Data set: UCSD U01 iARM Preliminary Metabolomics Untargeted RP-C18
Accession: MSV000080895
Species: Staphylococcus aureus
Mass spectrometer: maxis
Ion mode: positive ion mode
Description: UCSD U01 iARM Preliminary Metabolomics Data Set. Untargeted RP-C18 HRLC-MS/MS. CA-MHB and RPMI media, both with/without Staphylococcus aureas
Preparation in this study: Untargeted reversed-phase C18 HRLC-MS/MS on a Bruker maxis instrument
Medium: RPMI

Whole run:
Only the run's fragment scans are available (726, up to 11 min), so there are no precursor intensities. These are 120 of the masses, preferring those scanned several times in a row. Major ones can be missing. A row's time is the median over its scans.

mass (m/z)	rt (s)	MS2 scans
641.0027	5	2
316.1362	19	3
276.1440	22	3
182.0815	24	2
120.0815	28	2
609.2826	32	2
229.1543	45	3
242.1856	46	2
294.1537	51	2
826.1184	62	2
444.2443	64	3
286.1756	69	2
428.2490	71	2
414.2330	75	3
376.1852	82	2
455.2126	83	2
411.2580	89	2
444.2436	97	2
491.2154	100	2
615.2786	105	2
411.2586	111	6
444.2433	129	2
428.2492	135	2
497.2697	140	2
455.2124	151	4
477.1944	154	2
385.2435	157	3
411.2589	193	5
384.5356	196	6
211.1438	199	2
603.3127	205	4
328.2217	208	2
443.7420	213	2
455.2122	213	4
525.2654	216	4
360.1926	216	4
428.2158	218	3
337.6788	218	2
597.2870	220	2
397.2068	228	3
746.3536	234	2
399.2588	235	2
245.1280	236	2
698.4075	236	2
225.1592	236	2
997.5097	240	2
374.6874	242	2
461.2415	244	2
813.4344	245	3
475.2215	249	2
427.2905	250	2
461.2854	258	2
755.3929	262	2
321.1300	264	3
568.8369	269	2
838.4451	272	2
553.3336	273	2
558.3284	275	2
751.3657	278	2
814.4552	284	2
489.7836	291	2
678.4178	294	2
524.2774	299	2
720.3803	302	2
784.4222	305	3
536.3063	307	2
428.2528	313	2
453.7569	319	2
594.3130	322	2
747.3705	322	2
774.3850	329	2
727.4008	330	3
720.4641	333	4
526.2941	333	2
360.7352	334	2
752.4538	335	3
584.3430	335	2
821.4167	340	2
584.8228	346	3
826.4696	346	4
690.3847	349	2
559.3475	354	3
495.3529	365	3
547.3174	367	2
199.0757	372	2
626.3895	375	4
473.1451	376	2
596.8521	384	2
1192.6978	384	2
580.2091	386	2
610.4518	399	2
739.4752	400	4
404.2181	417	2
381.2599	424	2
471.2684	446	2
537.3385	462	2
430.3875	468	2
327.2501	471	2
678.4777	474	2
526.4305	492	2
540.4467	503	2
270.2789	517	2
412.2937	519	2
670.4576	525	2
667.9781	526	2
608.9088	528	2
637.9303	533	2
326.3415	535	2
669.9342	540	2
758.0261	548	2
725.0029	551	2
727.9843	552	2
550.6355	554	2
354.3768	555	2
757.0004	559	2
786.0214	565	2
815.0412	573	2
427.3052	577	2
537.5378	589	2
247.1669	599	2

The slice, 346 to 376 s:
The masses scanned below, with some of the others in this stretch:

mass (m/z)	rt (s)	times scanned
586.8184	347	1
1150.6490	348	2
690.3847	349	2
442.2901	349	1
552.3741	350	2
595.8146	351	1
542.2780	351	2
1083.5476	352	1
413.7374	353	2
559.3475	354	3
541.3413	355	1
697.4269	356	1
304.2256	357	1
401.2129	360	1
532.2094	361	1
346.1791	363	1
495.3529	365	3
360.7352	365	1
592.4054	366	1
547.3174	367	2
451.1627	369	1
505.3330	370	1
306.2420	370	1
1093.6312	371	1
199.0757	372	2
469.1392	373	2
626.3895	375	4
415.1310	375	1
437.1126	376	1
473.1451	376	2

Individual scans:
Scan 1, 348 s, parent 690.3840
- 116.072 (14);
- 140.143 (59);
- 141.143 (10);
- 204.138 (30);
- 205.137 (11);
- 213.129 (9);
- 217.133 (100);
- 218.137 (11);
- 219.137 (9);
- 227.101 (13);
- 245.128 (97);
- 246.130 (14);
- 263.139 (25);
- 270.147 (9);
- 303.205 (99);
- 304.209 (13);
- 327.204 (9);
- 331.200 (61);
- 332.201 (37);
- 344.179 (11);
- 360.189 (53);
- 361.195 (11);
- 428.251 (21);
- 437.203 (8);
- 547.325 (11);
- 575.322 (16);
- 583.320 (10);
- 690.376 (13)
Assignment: C38H52N5O7+; most likely C38H51N5O7 as [M+H]+. No structure assigned.
Peaks:
  116.072 C5H10NO2+
  140.143 C9H18N+
  204.138 C13H18NO+
  213.129 C15H17O+
  217.133 C13H17N2O+
  227.101 C5H15N4O6+
  263.139 C14H19N2O3+
  327.204 C15H27N4O4+
  360.189 C14H26N5O6+
  437.203 C20H29N4O7+
  575.322 C33H43N4O5+

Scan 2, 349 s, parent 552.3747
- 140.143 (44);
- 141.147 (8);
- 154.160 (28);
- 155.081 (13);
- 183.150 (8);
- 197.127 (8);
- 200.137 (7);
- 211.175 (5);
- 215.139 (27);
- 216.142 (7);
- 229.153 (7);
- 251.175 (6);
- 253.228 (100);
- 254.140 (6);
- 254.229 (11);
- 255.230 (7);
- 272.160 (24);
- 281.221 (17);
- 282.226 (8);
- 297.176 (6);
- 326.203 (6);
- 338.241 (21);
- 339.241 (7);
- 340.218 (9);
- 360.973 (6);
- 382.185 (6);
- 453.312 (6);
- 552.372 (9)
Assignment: Small ions: 154.160 C10H20N+, 140.143 C9H18N+.

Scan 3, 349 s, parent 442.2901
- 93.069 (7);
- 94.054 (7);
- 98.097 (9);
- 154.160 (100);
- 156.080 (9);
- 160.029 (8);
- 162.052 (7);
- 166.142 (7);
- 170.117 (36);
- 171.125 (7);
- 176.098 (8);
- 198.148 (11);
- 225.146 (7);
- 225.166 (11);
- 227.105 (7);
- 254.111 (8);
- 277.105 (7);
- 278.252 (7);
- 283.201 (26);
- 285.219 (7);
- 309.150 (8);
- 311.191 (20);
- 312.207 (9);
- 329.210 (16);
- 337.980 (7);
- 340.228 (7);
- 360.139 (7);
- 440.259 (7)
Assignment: Small ions: 154.160 C10H20N+, 98.097 C6H12N+.

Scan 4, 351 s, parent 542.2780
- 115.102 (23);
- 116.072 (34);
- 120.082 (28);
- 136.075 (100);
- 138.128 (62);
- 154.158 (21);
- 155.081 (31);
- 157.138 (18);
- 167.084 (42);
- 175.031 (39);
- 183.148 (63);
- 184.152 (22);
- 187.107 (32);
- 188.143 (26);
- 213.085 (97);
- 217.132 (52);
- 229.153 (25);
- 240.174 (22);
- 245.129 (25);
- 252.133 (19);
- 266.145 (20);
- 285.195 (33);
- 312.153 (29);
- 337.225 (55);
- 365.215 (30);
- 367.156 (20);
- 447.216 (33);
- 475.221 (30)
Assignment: Small ions: 154.158 C10H20N+, 116.072 C5H10NO2+.

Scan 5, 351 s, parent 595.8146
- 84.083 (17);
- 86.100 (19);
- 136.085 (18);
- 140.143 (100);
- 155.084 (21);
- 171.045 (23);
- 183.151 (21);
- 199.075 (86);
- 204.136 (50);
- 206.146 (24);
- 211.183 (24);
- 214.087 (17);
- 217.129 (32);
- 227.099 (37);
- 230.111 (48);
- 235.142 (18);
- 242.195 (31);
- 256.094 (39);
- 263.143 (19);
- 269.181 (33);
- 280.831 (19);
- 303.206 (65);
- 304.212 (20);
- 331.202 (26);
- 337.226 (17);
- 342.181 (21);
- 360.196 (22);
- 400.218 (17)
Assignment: Small ions: 140.143 C9H18N+, 84.083 C5H10N+.

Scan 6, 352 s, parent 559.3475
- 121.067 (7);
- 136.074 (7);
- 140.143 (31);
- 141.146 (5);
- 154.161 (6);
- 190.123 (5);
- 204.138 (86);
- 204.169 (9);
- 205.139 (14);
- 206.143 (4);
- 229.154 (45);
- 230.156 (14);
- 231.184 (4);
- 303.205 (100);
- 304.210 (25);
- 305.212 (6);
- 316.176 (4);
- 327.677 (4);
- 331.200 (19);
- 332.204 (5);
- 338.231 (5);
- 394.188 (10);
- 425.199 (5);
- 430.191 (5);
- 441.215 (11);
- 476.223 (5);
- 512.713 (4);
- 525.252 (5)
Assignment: Ion formula probably C30H47N4O6+.
Peaks:
  121.067 C8H9O+
  140.143 C9H18N+
  154.161 C10H20N+
  190.123 C12H16NO+
  204.169 C9H22N3O2+
  229.154 C11H21N2O3+
  316.176 C15H26NO6+

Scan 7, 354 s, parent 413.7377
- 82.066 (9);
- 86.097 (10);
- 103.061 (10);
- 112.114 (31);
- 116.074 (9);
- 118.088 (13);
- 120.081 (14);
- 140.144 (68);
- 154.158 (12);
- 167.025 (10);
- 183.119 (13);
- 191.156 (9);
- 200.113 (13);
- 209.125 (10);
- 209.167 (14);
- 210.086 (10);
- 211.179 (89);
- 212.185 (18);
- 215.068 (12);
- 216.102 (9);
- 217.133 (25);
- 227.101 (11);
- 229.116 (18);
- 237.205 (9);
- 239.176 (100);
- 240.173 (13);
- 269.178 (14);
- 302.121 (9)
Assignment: Small ions: 154.158 C10H20N+, 140.144 C9H18N+, 118.088 C5H12NO2+, 112.114 C7H14N+, 86.097 C5H12N+, 82.066 C5H8N+.

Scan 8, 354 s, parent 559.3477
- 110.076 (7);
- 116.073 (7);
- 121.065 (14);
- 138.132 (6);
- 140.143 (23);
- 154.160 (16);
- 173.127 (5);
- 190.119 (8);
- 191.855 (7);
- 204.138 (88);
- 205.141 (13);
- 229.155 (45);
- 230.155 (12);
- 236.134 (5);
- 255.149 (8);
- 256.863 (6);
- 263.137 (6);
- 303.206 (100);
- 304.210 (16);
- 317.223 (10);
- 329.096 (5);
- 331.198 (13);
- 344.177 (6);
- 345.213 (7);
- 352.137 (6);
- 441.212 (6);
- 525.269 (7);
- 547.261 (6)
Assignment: Ion formula probably C30H47N4O6+.
Peaks:
  121.065 C8H9O+
  140.143 C9H18N+
  154.160 C10H20N+
  173.127 C8H17N2O2+
  190.119 C7H16N3O3+
  204.138 C13H18NO+
  229.155 C11H21N2O3+
  230.155 C15H20NO+
  317.223 C19H29N2O2+
  331.198 C14H27N4O5+
  345.213 C15H29N4O5+

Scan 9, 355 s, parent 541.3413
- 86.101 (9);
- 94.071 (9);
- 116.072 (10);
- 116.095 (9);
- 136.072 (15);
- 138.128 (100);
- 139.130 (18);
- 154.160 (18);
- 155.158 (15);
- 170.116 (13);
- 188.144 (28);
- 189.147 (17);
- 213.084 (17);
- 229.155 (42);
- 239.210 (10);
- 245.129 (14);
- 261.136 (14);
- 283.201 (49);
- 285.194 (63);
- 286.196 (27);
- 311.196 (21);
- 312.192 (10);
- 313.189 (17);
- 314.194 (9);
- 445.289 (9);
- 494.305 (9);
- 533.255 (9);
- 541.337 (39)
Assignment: Small ions: 154.160 C10H20N+, 116.072 C5H10NO2+.

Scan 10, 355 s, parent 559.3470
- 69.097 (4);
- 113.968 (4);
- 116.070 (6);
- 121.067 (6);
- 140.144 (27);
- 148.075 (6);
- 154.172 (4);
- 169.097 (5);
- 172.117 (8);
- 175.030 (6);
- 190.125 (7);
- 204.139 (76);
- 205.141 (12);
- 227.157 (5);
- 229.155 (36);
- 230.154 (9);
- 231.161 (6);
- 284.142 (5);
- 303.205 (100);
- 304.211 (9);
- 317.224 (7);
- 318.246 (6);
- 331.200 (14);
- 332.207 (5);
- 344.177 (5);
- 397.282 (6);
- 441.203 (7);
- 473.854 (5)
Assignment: Ion formula probably C30H47N4O6+.
Peaks:
  116.070 C5H10NO2+
  140.144 C9H18N+
  148.075 C9H10NO+
  169.097 C8H13N2O2+
  190.125 C12H16NO+
  204.139 C13H18NO+
  227.157 C15H19N2+
  229.155 C11H21N2O3+
  230.154 C15H20NO+
  317.224 C19H29N2O2+
  318.246 C20H32NO2+
  332.207 C16H30NO6+

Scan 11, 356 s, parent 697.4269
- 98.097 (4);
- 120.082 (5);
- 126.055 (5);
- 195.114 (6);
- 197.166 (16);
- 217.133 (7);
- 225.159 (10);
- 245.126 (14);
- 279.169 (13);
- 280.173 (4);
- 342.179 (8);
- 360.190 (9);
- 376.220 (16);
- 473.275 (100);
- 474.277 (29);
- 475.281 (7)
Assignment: C37H57N6O7+; most likely C37H56N6O7 as [M+H]+. No structure assigned. Likely class: Polypeptides.
Peaks:
  98.097 C6H12N+
  120.082 C8H10N+
  126.055 C6H8NO2+
  195.114 C10H15N2O2+
  197.166 C11H21N2O+
  217.133 C13H17N2O+
  245.126 C9H17N4O4+
  376.220 C15H30N5O6+

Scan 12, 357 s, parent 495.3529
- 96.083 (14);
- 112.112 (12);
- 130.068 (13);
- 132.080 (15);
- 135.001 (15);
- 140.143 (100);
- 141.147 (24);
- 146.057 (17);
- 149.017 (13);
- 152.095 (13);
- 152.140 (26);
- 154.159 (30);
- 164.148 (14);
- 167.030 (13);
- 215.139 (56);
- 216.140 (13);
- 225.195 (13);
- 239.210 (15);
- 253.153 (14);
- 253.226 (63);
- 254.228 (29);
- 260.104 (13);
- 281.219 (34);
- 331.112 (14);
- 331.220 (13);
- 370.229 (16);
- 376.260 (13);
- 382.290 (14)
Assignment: Small ions: 154.159 C10H20N+, 140.143 C9H18N+, 112.112 C7H14N+.

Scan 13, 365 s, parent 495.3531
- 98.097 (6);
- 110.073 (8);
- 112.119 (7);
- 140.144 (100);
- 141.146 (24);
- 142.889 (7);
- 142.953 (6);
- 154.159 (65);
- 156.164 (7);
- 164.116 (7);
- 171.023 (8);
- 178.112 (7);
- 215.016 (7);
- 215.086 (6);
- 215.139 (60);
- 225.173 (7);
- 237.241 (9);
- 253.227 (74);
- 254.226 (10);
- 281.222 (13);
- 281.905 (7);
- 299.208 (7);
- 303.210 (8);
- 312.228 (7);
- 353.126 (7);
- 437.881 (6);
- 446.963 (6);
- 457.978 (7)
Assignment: Small ions: 154.159 C10H20N+, 140.144 C9H18N+, 98.097 C6H12N+.

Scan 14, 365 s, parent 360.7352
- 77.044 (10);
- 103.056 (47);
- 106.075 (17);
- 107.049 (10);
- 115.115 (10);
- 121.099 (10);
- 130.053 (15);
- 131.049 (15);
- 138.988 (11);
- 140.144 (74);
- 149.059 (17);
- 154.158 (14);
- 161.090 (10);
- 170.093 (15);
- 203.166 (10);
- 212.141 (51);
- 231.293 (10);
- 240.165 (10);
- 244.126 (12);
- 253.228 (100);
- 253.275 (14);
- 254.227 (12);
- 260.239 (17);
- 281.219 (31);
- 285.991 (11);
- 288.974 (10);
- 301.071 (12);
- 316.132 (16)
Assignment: Small ions: 154.158 C10H20N+, 140.144 C9H18N+.

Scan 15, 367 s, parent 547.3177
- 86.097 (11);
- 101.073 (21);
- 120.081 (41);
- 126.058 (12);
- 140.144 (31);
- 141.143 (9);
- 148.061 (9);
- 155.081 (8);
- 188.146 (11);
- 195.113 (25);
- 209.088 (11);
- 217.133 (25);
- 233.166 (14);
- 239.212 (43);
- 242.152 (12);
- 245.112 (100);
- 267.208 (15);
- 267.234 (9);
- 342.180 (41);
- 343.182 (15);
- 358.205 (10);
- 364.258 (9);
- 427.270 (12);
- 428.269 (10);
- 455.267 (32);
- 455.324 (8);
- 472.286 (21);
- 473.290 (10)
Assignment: Precursor loses C2H5NO2 to 472.286. Small ions: 140.144 C9H18N+, 101.073 C4H9N2O+, 86.097 C5H12N+.

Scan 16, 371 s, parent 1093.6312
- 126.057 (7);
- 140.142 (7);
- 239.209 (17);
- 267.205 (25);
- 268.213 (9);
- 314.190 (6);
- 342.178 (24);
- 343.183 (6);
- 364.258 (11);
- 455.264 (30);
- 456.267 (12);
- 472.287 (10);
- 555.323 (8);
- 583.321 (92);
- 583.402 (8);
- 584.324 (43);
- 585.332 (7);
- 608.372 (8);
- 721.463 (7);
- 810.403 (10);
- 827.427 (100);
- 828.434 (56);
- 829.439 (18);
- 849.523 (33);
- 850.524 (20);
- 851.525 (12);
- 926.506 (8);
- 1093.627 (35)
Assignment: Small ions: 140.142 C9H18N+, 126.057 C6H8NO2+.

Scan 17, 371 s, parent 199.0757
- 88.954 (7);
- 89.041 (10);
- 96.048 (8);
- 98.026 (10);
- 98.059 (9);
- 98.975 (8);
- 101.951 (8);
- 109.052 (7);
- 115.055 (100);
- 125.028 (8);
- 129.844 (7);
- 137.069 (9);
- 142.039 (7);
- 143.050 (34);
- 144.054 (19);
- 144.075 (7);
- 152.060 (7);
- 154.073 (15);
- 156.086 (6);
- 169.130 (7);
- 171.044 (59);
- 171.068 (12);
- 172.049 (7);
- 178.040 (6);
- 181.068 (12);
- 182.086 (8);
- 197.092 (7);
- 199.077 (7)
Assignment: C13H11O2+; most likely C13H10O2 as [M+H]+. No structure assigned.
Peaks:
  89.041 C7H5+
  115.055 C9H7+ loss of C4H4O2
  143.050 C10H7O+ loss of C3H4O
  171.044 C11H7O2+ loss of C2H4
  199.077 precursor
Candidates for C13H10O2 [M+H]+, with the chance of each:
  0.14 1-propa-1,2-dienylperoxynaphthalene, C=C=COOc1cccc2ccccc12
  0.05 6-prop-1-ynoxynaphthalen-1-ol, CC#COc1ccc2c(O)cccc2c1
  0.81 other

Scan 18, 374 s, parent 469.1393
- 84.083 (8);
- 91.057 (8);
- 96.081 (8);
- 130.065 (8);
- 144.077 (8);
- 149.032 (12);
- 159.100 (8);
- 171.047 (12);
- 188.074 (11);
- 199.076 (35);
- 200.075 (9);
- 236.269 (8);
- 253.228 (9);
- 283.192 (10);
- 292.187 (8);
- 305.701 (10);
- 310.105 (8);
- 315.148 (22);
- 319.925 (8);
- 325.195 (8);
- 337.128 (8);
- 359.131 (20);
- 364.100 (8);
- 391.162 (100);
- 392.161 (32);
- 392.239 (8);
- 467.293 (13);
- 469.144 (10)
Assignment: Ion formula probably C22H26N2NaO6S+. Another ion of the same compound would help confirm this.
Peaks:
  84.083 C5H10N+
  91.057 C4H11S+
  96.081 C6H10N+
  149.032 C5H6N2NaO2+
  200.075 C9H14NO2S+
  325.195 C20H25N2O2+
  391.162 C21H24N2NaO4+ loss of CH2O2S
  469.144 precursor

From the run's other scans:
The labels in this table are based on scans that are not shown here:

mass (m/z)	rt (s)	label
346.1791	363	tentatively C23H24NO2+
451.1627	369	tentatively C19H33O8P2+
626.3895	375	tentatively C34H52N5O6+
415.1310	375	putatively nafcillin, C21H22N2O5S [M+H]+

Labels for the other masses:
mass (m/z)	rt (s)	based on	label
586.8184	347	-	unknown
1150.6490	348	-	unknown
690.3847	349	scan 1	probably C38H51N5O7 [M+H]+
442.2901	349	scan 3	unknown
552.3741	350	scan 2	unknown
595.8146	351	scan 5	unknown
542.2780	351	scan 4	unknown
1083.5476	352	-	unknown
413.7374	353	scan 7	unknown
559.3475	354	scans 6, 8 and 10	tentatively C30H47N4O6+
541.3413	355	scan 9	unknown
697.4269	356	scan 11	probably C37H56N6O7 [M+H]+
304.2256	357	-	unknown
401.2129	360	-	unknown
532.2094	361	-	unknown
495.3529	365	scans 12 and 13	unknown
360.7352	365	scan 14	unknown
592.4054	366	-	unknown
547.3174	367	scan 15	unknown
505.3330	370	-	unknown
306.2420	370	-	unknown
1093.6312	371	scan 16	unknown
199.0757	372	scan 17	probably C13H10O2 [M+H]+
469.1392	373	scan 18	tentatively C22H26N2NaO6S+
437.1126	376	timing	probably [M+Na]+ of the molecule that gives 415.1310 (putatively nafcillin)
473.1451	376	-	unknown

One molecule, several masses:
- At 375 s, 2 masses probably come from one molecule, putatively nafcillin (C21H22N2O5S): 415.1310 [M+H]+ and 437.1126 [M+Na]+.